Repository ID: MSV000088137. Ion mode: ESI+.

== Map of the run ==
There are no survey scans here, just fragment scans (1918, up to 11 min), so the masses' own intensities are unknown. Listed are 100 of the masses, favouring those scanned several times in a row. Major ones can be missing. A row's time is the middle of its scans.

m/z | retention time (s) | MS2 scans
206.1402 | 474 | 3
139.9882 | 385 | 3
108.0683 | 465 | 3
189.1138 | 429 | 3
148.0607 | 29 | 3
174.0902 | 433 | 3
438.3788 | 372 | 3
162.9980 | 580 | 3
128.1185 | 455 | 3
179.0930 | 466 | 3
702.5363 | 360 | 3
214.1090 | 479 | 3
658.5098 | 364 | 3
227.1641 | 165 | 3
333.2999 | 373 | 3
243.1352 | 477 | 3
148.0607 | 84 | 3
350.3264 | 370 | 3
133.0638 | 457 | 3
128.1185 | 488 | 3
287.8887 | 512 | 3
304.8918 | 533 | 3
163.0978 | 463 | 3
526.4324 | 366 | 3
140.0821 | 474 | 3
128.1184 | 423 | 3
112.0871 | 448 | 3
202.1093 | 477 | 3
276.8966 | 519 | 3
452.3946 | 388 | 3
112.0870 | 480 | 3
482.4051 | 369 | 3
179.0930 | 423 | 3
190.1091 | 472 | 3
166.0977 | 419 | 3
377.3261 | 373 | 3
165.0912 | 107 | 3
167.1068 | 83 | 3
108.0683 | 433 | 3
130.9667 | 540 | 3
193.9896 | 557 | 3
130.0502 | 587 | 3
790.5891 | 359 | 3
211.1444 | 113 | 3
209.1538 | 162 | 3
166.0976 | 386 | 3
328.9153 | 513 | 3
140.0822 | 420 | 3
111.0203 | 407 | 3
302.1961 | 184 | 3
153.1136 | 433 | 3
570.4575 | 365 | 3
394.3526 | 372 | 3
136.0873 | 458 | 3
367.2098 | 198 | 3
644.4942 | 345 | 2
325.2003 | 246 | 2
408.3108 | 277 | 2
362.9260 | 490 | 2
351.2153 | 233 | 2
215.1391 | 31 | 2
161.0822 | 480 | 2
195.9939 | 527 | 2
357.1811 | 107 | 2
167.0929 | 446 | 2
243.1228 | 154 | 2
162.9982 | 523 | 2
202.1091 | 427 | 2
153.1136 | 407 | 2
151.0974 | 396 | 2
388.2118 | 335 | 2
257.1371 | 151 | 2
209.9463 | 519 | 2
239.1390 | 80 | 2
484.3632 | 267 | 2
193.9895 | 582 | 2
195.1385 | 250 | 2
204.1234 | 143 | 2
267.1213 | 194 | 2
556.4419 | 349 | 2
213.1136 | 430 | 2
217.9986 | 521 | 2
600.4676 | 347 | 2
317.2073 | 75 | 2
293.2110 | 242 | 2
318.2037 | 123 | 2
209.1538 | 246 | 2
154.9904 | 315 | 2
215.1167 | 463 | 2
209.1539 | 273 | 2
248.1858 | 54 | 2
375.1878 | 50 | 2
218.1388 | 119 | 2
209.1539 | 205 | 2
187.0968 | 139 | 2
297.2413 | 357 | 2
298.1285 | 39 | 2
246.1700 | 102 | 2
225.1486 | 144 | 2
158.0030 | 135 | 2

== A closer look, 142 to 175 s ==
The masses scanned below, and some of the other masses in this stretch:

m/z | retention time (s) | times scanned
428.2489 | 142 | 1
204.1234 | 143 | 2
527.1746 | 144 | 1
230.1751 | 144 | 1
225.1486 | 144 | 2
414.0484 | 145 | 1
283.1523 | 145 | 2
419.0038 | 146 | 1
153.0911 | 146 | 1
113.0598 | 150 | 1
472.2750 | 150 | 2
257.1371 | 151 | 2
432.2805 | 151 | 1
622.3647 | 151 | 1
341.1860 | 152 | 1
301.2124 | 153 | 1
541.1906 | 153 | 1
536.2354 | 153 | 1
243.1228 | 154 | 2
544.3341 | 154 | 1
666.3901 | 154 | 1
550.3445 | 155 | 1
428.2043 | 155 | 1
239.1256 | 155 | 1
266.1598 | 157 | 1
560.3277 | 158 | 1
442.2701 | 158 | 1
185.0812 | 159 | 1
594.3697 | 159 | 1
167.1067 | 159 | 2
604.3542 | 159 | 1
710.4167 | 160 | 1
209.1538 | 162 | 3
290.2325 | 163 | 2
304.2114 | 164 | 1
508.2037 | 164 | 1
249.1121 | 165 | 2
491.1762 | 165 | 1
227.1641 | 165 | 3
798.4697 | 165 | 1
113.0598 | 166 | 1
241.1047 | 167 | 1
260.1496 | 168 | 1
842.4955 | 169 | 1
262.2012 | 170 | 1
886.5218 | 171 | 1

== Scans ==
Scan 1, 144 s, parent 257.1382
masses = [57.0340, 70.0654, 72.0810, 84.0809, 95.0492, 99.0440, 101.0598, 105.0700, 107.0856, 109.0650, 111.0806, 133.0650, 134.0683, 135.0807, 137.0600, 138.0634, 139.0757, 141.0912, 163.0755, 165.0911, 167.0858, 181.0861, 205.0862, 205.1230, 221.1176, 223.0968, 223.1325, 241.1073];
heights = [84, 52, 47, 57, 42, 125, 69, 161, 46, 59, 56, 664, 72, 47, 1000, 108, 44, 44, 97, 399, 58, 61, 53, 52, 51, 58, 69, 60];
Ion C13H21O5+, likely [M+H]+ of C13H20O5; structure open. (p = 0.98).
Annotated peaks: 57.0340 C3H5O+; 95.0492 C6H7O+; 99.0440 C5H7O2+; 101.0598 C5H9O2+; 105.0700 C8H9+; 107.0856 C8H11+; 109.0650 C7H9O+; 111.0806 C7H11O+; 133.0650 C9H9O+; 135.0807 C9H11O+; 137.0600 C8H9O2+; 139.0757 C8H11O2+; 141.0912 C8H13O2+; 163.0755 C10H11O2+; 165.0911 C10H13O2+; 167.0858 C13H11+; 181.0861 C10H13O3+; 205.0862 C12H13O3+; 221.1176 C13H17O3+; 223.0968 C12H15O4+; 241.1073 C12H17O5+
Structure candidates for C13H20O5 [M+H]+, most likely first: 2-[4-(3-Hydroxypropyl)-2-methoxyphenoxy]-1,3-propanediol, COc1cc(CCCO)ccc1OC(CO)CO, p=18%; other, p=82%

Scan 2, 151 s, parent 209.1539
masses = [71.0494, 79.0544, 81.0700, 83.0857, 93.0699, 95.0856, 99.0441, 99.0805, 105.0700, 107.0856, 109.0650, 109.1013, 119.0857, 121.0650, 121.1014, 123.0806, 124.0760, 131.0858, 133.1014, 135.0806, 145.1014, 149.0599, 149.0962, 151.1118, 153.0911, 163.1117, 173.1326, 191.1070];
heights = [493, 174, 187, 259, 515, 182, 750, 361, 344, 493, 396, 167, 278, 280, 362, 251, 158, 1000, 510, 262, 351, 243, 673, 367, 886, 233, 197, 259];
Composition C13H21O2+; not identified further. (p = 1.00).
Annotated peaks: 71.0494 C4H7O+; 79.0544 C6H7+; 81.0700 C6H9+; 83.0857 C6H11+; 93.0699 C7H9+; 95.0856 C7H11+; 99.0441 C5H7O2+; 99.0805 C6H11O+; 105.0700 C8H9+; 107.0856 C8H11+; 109.0650 C7H9O+; 109.1013 C8H13+; 119.0857 C9H11+; 121.0650 C8H9O+; 121.1014 C9H13+; 123.0806 C8H11O+; 131.0858 C10H11+; 133.1014 C10H13+; 135.0806 C9H11O+; 145.1014 C11H13+; 149.0962 C10H13O+; 151.1118 C10H15O+; 153.0911 C9H13O2+; 163.1117 C11H15O+; 173.1326 C13H17+

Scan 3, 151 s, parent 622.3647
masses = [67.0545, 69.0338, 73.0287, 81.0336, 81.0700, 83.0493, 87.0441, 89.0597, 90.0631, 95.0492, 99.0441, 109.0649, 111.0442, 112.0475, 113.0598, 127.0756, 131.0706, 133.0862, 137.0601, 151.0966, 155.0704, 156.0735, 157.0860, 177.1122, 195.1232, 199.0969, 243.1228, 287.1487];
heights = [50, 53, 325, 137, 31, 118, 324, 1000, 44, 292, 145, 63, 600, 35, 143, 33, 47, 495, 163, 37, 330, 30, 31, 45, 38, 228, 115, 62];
Ion formula probably C26H56NO15+. Another ion of the same compound would help confirm this. (p = 0.68).
Annotated peaks: 67.0545 C5H7+; 69.0338 C4H5O+; 73.0287 C3H5O2+; 81.0336 C5H5O+; 83.0493 C5H7O+; 87.0441 C4H7O2+; 89.0597 C4H9O2+; 95.0492 C6H7O+; 99.0441 C5H7O2+; 109.0649 C7H9O+; 111.0442 C6H7O2+; 113.0598 C6H9O2+; 131.0706 C6H11O3+; 133.0862 C6H13O3+; 137.0601 C8H9O2+; 155.0704 C8H11O3+; 177.1122 C8H17O4+; 199.0969 C10H15O4+; 243.1228 C12H19O5+; 287.1487 C14H23O6+

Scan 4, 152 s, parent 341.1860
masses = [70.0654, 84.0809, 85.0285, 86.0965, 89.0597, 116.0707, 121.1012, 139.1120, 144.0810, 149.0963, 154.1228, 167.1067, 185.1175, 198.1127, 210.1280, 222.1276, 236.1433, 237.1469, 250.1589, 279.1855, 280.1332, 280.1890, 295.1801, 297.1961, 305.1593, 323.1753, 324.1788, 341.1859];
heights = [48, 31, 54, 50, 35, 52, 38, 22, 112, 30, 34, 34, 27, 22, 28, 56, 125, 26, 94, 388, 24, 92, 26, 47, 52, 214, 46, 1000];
Ion C20H25N2O3+, likely [M+H]+ of C20H24N2O3; structure open. (p = 0.93). Class: Eburnan-type alkaloids.
Annotated peaks: 70.0654 C4H8N+; 84.0809 C5H10N+; 85.0285 C4H5O2+; 86.0965 C5H12N+; 116.0707 C5H10NO2+; 121.1012 C9H13+; 139.1120 C9H15O+; 144.0810 C10H10N+; 149.0963 C10H13O+; 154.1228 C9H16NO+; 167.1067 C10H15O2+; 185.1175 C10H17O3+; 198.1127 C10H16NO3+; 210.1280 C15H16N+; 222.1276 C16H16N+; 236.1433 C17H18N+; 250.1589 C18H20N+; 279.1855 C19H23N2+; 280.1332 C18H18NO2+; 295.1801 C19H23N2O+; 297.1961 C19H25N2O+; 323.1753 C20H23N2O2+; 341.1859 precursor
Structure candidates for C20H24N2O3 [M+H]+, most likely first: CCC12CCCN3CCc4c(n(c5ccccc45)C(O)(C(=O)O)C1)C32, p=39%; other, p=61%

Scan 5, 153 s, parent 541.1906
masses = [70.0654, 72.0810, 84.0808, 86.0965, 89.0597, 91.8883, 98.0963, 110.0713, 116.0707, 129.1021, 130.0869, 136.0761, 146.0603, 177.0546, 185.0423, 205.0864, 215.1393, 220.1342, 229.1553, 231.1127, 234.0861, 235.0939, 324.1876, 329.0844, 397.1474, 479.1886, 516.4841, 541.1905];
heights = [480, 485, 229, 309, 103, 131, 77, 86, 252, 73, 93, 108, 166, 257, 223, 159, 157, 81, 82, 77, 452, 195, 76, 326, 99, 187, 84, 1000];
By mass alone: 136.0761 C8H10NO+, 130.0869 C6H12NO2+, 116.0707 C5H10NO2+, 110.0713 C5H8N3+, 98.0963 C6H12N+, 89.0597 C4H9O2+, 86.0965 C5H12N+, 84.0808 C5H10N+, 72.0810 C4H10N+, 70.0654 C4H8N+.

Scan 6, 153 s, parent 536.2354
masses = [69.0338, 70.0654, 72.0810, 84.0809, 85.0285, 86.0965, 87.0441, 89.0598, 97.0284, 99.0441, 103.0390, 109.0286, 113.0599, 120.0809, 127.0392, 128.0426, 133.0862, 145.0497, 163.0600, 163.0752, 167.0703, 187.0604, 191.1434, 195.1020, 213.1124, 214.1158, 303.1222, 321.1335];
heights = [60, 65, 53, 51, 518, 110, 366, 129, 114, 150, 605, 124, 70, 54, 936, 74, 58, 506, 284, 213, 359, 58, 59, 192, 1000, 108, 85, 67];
Ion C23H38NO13+, likely [M+NH4]+ of C23H34O13; structure open. (p = 0.91).
Annotated peaks: 69.0338 C4H5O+; 85.0285 C4H5O2+; 87.0441 C4H7O2+; 89.0598 C4H9O2+; 97.0284 C5H5O2+; 99.0441 C5H7O2+; 103.0390 C4H7O3+; 109.0286 C6H5O2+; 113.0599 C6H9O2+; 127.0392 C6H7O3+; 133.0862 C6H13O3+; 145.0497 C6H9O4+; 163.0600 C6H11O5+; 163.0752 C10H11O2+; 167.0703 C9H11O3+; 187.0604 C8H11O5+; 191.1434 C13H19O+; 195.1020 C11H15O3+; 213.1124 C11H17O4+

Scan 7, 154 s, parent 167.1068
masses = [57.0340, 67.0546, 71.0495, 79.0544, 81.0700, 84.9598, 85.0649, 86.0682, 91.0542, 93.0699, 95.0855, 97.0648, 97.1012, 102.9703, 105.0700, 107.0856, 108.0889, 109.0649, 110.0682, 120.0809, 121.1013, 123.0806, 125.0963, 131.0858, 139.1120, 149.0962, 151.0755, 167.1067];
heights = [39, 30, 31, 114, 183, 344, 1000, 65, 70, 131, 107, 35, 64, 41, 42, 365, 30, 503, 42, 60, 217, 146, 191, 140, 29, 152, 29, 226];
Composition C10H15O2+; not identified further. (p = 1.00).
Annotated peaks: 79.0544 C6H7+; 81.0700 C6H9+; 85.0649 C5H9O+; 91.0542 C7H7+; 93.0699 C7H9+; 95.0855 C7H11+; 97.1012 C7H13+; 105.0700 C8H9+; 107.0856 C8H11+; 109.0649 C7H9O+; 121.1013 C9H13+; 123.0806 C8H11O+; 125.0963 C8H13O+; 131.0858 C10H11+; 149.0962 C10H13O+; 167.1067 precursor

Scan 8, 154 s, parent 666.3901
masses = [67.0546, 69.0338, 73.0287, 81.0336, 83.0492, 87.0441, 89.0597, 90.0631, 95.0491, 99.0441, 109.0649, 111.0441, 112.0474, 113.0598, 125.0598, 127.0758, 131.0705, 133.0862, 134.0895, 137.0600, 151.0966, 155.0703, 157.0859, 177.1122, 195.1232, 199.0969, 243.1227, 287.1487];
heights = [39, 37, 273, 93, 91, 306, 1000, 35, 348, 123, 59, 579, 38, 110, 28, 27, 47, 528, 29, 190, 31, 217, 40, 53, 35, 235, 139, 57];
By mass alone: 155.0703 C8H11O3+, 133.0862 C6H13O3+, 113.0598 C6H9O2+, 111.0441 C6H7O2+, 109.0649 C7H9O+, 99.0441 C5H7O2+, 95.0491 C6H7O+, 89.0597 C4H9O2+, 87.0441 C4H7O2+, 83.0492 C5H7O+, 81.0336 C5H5O+, 73.0287 C3H5O2+. Candidate ion formulas, none certain: C28H60NO16+ 0.17.

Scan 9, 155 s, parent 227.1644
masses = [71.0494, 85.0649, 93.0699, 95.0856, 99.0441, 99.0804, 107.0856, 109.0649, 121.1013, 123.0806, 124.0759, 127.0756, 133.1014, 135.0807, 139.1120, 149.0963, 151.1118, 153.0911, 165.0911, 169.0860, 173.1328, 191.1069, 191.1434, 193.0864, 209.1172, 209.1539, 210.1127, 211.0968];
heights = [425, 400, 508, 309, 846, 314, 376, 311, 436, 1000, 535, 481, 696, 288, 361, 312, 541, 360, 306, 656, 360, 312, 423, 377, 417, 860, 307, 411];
Composition C13H23O3+; not identified further. (p = 1.00).
Annotated peaks: 71.0494 C4H7O+; 85.0649 C5H9O+; 93.0699 C7H9+; 95.0856 C7H11+; 99.0441 C5H7O2+; 99.0804 C6H11O+; 107.0856 C8H11+; 109.0649 C7H9O+; 121.1013 C9H13+; 123.0806 C8H11O+; 127.0756 C7H11O2+; 133.1014 C10H13+; 139.1120 C9H15O+; 149.0963 C10H13O+; 151.1118 C10H15O+; 153.0911 C9H13O2+; 165.0911 C10H13O2+; 169.0860 C9H13O3+; 173.1328 C13H17+; 191.1434 C13H19O+; 209.1539 C13H21O2+

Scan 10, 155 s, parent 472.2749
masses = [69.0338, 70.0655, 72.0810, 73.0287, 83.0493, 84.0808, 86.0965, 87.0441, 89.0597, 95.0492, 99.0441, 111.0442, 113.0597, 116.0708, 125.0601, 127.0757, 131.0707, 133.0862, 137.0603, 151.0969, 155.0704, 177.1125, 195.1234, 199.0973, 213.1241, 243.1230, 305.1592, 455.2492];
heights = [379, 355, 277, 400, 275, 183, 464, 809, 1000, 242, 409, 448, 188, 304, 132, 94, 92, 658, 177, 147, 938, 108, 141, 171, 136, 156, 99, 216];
Composition C20H42NO11+; not identified further. (p = 0.97).
Annotated peaks: 69.0338 C4H5O+; 73.0287 C3H5O2+; 83.0493 C5H7O+; 87.0441 C4H7O2+; 89.0597 C4H9O2+; 95.0492 C6H7O+; 99.0441 C5H7O2+; 111.0442 C6H7O2+; 113.0597 C6H9O2+; 125.0601 C7H9O2+; 127.0757 C7H11O2+; 131.0707 C6H11O3+; 133.0862 C6H13O3+; 137.0603 C8H9O2+; 151.0969 C6H15O4+; 155.0704 C8H11O3+; 177.1125 C8H17O4+; 195.1234 C8H19O5+; 199.0973 C10H15O4+; 243.1230 C12H19O5+; 455.2492 C20H39O11+

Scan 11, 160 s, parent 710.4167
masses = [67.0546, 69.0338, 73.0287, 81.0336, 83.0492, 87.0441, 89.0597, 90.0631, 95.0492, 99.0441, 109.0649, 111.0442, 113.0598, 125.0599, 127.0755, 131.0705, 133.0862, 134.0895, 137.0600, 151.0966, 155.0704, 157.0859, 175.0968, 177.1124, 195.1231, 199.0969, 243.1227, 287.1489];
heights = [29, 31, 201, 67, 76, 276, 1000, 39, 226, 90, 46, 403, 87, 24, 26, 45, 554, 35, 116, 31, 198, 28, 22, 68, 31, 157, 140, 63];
By mass alone: 155.0704 C8H11O3+, 133.0862 C6H13O3+, 113.0598 C6H9O2+, 111.0442 C6H7O2+, 99.0441 C5H7O2+, 95.0492 C6H7O+, 89.0597 C4H9O2+, 87.0441 C4H7O2+, 83.0492 C5H7O+, 81.0336 C5H5O+, 73.0287 C3H5O2+. Candidate ion formulas, none certain: C30H64NO17+ 0.21.

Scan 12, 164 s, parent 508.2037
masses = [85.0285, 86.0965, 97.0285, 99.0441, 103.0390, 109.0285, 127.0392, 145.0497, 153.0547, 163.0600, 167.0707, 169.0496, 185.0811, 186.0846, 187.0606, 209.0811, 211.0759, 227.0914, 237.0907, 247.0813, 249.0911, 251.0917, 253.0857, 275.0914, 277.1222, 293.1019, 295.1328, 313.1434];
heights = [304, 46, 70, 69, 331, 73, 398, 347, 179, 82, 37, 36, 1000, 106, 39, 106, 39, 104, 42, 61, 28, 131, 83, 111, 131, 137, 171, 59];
Ion C21H34NO13+, likely [M+NH4]+ of C21H30O13; structure open. (p = 1.00). Class: Saccharolipids.
Annotated peaks: 85.0285 C4H5O2+; 97.0285 C5H5O2+; 99.0441 C5H7O2+; 103.0390 C4H7O3+; 109.0285 C6H5O2+; 127.0392 C6H7O3+; 145.0497 C6H9O4+; 153.0547 C8H9O3+; 163.0600 C6H11O5+; 185.0811 C9H13O4+; 209.0811 C11H13O4+; 227.0914 C11H15O5+; 237.0907 C16H13O2+; 247.0813 C10H15O7+; 251.0917 C13H15O5+; 253.0857 C16H13O3+; 275.0914 C15H15O5+; 277.1222 C19H17O2+; 295.1328 C19H19O3+; 313.1434 C19H21O4+
Structure candidates for C21H30O13 [M+NH4]+, most likely first: COc1cc(OC2OC(COC(=O)CC(C)(O)CC(=O)O)C(O)C(O)C2O)cc(OC)c1OC (in silico), p=22%; other, p=78%

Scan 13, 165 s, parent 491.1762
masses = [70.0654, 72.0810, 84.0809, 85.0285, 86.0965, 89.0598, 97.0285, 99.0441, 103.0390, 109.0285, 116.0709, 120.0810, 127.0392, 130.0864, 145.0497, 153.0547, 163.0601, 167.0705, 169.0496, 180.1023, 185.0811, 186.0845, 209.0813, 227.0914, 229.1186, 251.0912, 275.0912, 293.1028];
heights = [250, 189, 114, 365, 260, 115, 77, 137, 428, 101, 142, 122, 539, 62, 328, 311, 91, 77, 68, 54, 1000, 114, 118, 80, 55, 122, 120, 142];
Appears at about the same time as scan 12, and the two masses fit one molecule, C21H30O13, as [M+NH4]+ there and [M+H]+ here. From this scan alone: By mass alone: 153.0547 C8H9O3+, 145.0497 C6H9O4+, 130.0864 C6H12NO2+, 127.0392 C6H7O3+, 120.0810 C8H10N+, 116.0709 C5H10NO2+, 109.0285 C6H5O2+, 103.0390 C4H7O3+, 99.0441 C5H7O2+, 97.0285 C5H5O2+, 89.0598 C4H9O2+, 86.0965 C5H12N+, 85.0285 C4H5O2+, 84.0809 C5H10N+, 72.0810 C4H10N+, 70.0654 C4H8N+.

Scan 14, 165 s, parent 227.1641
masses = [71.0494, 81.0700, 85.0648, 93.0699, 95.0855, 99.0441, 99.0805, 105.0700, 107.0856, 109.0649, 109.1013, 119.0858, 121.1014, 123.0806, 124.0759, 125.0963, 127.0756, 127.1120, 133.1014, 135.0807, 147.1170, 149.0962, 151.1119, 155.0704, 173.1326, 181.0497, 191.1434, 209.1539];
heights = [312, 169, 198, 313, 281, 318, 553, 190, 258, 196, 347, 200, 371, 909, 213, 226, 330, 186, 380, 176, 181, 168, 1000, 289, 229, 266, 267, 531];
Composition C13H23O3+; not identified further. (p = 1.00).
Annotated peaks: 71.0494 C4H7O+; 81.0700 C6H9+; 85.0648 C5H9O+; 93.0699 C7H9+; 95.0855 C7H11+; 99.0441 C5H7O2+; 99.0805 C6H11O+; 105.0700 C8H9+; 107.0856 C8H11+; 109.0649 C7H9O+; 109.1013 C8H13+; 119.0858 C9H11+; 121.1014 C9H13+; 123.0806 C8H11O+; 125.0963 C8H13O+; 127.0756 C7H11O2+; 127.1120 C8H15O+; 133.1014 C10H13+; 147.1170 C11H15+; 149.0962 C10H13O+; 151.1119 C10H15O+; 155.0704 C8H11O3+; 173.1326 C13H17+; 191.1434 C13H19O+; 209.1539 C13H21O2+

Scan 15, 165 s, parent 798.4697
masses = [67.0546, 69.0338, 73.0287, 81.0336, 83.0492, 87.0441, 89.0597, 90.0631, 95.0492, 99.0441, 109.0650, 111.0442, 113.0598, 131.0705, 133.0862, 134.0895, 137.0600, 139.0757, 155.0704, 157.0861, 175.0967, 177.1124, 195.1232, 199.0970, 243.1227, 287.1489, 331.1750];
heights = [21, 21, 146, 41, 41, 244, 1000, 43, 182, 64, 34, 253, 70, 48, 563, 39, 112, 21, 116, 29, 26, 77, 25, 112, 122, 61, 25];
By mass alone: 155.0704 C8H11O3+, 133.0862 C6H13O3+, 113.0598 C6H9O2+, 111.0442 C6H7O2+, 99.0441 C5H7O2+, 95.0492 C6H7O+, 89.0597 C4H9O2+, 87.0441 C4H7O2+, 73.0287 C3H5O2+.

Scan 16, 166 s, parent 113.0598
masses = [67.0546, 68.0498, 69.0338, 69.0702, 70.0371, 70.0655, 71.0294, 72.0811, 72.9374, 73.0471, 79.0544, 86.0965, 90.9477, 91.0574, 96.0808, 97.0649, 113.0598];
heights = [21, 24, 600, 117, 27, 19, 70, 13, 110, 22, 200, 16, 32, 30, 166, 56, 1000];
Composition C6H9O2+; not identified further. (p = 1.00).
Annotated peaks: 69.0338 C4H5O+; 69.0702 C5H9+; 113.0598 precursor
Structure candidates for C6H10O3 [M+H-H2O]+, most likely first: (Hydroxyethyl)methacrylate, C=C(C)C(=O)OCCO, p=41%; other, p=59%

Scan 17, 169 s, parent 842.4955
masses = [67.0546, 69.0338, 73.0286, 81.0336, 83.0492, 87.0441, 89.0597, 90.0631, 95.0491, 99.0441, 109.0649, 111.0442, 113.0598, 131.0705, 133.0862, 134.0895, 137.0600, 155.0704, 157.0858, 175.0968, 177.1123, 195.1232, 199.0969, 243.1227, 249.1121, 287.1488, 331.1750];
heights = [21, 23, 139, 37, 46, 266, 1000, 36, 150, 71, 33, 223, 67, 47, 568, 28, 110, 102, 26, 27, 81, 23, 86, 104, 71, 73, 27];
By mass alone: 155.0704 C8H11O3+, 133.0862 C6H13O3+, 113.0598 C6H9O2+, 111.0442 C6H7O2+, 99.0441 C5H7O2+, 95.0491 C6H7O+, 89.0597 C4H9O2+, 87.0441 C4H7O2+, 73.0286 C3H5O2+.

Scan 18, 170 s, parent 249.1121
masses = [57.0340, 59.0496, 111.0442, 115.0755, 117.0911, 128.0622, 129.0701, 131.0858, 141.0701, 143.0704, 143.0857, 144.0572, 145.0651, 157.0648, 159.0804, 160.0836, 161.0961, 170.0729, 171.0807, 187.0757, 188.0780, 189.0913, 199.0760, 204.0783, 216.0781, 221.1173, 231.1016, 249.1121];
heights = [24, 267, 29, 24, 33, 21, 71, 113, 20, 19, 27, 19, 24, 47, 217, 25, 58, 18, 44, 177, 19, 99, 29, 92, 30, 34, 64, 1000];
Composition C14H17O4+; not identified further. (p = 1.00).
Annotated peaks: 57.0340 C3H5O+; 59.0496 C3H7O+; 111.0442 C6H7O2+; 115.0755 C6H11O2+; 117.0911 C6H13O2+; 129.0701 C10H9+; 131.0858 C10H11+; 141.0701 C11H9+; 143.0704 C7H11O3+; 143.0857 C11H11+; 145.0651 C10H9O+; 157.0648 C11H9O+; 159.0804 C11H11O+; 161.0961 C11H13O+; 171.0807 C12H11O+; 187.0757 C12H11O2+; 189.0913 C12H13O2+; 199.0760 C13H11O2+; 204.0783 C12H12O3+•; 216.0781 C13H12O3+•; 221.1173 C13H17O3+; 231.1016 C14H15O3+; 249.1121 precursor

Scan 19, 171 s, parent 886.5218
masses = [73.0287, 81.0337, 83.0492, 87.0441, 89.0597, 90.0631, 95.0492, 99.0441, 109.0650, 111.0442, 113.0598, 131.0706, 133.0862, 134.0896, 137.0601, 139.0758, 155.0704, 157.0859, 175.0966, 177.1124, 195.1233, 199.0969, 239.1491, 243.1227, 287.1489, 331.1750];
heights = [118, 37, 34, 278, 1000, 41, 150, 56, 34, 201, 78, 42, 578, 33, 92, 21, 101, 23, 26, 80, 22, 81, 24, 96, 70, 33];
By mass alone: 155.0704 C8H11O3+, 137.0601 C8H9O2+, 133.0862 C6H13O3+, 113.0598 C6H9O2+, 111.0442 C6H7O2+, 99.0441 C5H7O2+, 95.0492 C6H7O+, 89.0597 C4H9O2+, 87.0441 C4H7O2+, 73.0287 C3H5O2+.

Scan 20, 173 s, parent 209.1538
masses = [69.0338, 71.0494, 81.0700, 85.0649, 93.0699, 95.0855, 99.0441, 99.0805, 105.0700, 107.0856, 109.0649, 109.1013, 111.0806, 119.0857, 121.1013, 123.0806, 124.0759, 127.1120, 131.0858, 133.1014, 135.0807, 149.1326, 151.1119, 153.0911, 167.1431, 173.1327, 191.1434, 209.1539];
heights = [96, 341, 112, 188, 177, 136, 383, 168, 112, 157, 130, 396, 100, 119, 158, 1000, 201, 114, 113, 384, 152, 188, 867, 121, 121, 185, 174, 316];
Composition C13H21O2+; not identified further. (p = 1.00).
Annotated peaks: 69.0338 C4H5O+; 71.0494 C4H7O+; 81.0700 C6H9+; 85.0649 C5H9O+; 93.0699 C7H9+; 95.0855 C7H11+; 99.0441 C5H7O2+; 99.0805 C6H11O+; 105.0700 C8H9+; 107.0856 C8H11+; 109.0649 C7H9O+; 109.1013 C8H13+; 111.0806 C7H11O+; 119.0857 C9H11+; 121.1013 C9H13+; 123.0806 C8H11O+; 127.1120 C8H15O+; 131.0858 C10H11+; 133.1014 C10H13+; 135.0807 C9H11O+; 149.1326 C11H17+; 151.1119 C10H15O+; 153.0911 C9H13O2+; 167.1431 C11H19O+; 173.1327 C13H17+; 191.1434 C13H19O+; 209.1539 precursor

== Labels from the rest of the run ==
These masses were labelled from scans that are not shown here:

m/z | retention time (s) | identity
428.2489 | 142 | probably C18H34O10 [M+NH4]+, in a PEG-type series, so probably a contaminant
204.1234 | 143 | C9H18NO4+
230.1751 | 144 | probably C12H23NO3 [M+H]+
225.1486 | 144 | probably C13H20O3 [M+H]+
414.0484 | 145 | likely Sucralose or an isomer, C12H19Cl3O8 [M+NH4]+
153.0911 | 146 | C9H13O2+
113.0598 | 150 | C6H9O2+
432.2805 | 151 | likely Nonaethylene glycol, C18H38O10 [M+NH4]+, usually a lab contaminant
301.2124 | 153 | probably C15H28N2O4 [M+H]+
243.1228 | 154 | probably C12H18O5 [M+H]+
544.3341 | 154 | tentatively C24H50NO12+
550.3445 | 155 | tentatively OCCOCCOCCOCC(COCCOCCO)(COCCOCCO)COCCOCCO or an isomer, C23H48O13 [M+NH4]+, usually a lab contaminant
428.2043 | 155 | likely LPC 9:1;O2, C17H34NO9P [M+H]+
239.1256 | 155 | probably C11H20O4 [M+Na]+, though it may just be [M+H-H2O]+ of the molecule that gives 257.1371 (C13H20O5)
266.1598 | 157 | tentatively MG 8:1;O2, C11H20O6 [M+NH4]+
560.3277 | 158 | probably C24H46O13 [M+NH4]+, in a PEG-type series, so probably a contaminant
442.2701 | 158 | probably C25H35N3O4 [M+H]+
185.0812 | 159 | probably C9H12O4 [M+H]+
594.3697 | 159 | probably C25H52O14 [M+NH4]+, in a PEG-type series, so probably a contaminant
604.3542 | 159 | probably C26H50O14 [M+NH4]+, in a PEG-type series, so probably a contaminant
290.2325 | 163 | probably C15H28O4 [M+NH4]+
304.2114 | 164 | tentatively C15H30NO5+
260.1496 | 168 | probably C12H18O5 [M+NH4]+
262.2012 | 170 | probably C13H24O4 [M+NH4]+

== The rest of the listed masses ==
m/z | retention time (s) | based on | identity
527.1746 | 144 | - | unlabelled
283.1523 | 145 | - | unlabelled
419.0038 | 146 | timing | probably [M+Na]+ of the molecule that gives 414.0484 (likely Sucralose or an isomer)
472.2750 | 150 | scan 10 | C20H42NO11+, in a PEG-type series, so probably a contaminant
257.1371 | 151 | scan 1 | probably C13H20O5 [M+H]+
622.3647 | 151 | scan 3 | tentatively C26H56NO15+, in a PEG-type series, so probably a contaminant
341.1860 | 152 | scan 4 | probably C20H24N2O3 [M+H]+
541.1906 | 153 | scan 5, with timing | probably [M+Na]+ of the molecule that gives 536.2354 (C23H34O13)
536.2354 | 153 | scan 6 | probably C23H34O13 [M+NH4]+
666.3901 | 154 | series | probably an ethoxylated polymer, one of a series with steps of C2H4O
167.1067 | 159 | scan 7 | C10H15O2+
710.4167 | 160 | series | probably an ethoxylated polymer, one of a series with steps of C2H4O
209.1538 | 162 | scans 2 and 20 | C13H21O2+
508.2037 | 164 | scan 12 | probably C21H30O13 [M+NH4]+
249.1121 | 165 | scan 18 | C14H17O4+
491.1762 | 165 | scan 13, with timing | probably [M+H]+ of the molecule that gives 508.2037 (C21H30O13)
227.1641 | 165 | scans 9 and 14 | C13H23O3+
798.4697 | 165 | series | probably an ethoxylated polymer, one of a series with steps of C2H4O
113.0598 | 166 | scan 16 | C6H9O2+
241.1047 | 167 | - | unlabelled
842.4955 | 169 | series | probably an ethoxylated polymer, one of a series with steps of C2H4O
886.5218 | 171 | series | probably an ethoxylated polymer, one of a series with steps of C2H4O

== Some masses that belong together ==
- At 145 s, 2 masses probably come from one molecule, likely Sucralose or an isomer (C12H19Cl3O8): 414.0484 [M+NH4]+ and 419.0038 [M+Na]+.
- At 153 s, 2 masses probably come from one molecule, C23H34O13: 536.2354 [M+NH4]+ and 541.1906 [M+Na]+.
- At 164 s, 2 masses probably come from one molecule, C21H30O13: 508.2037 [M+NH4]+ and 491.1762 [M+H]+.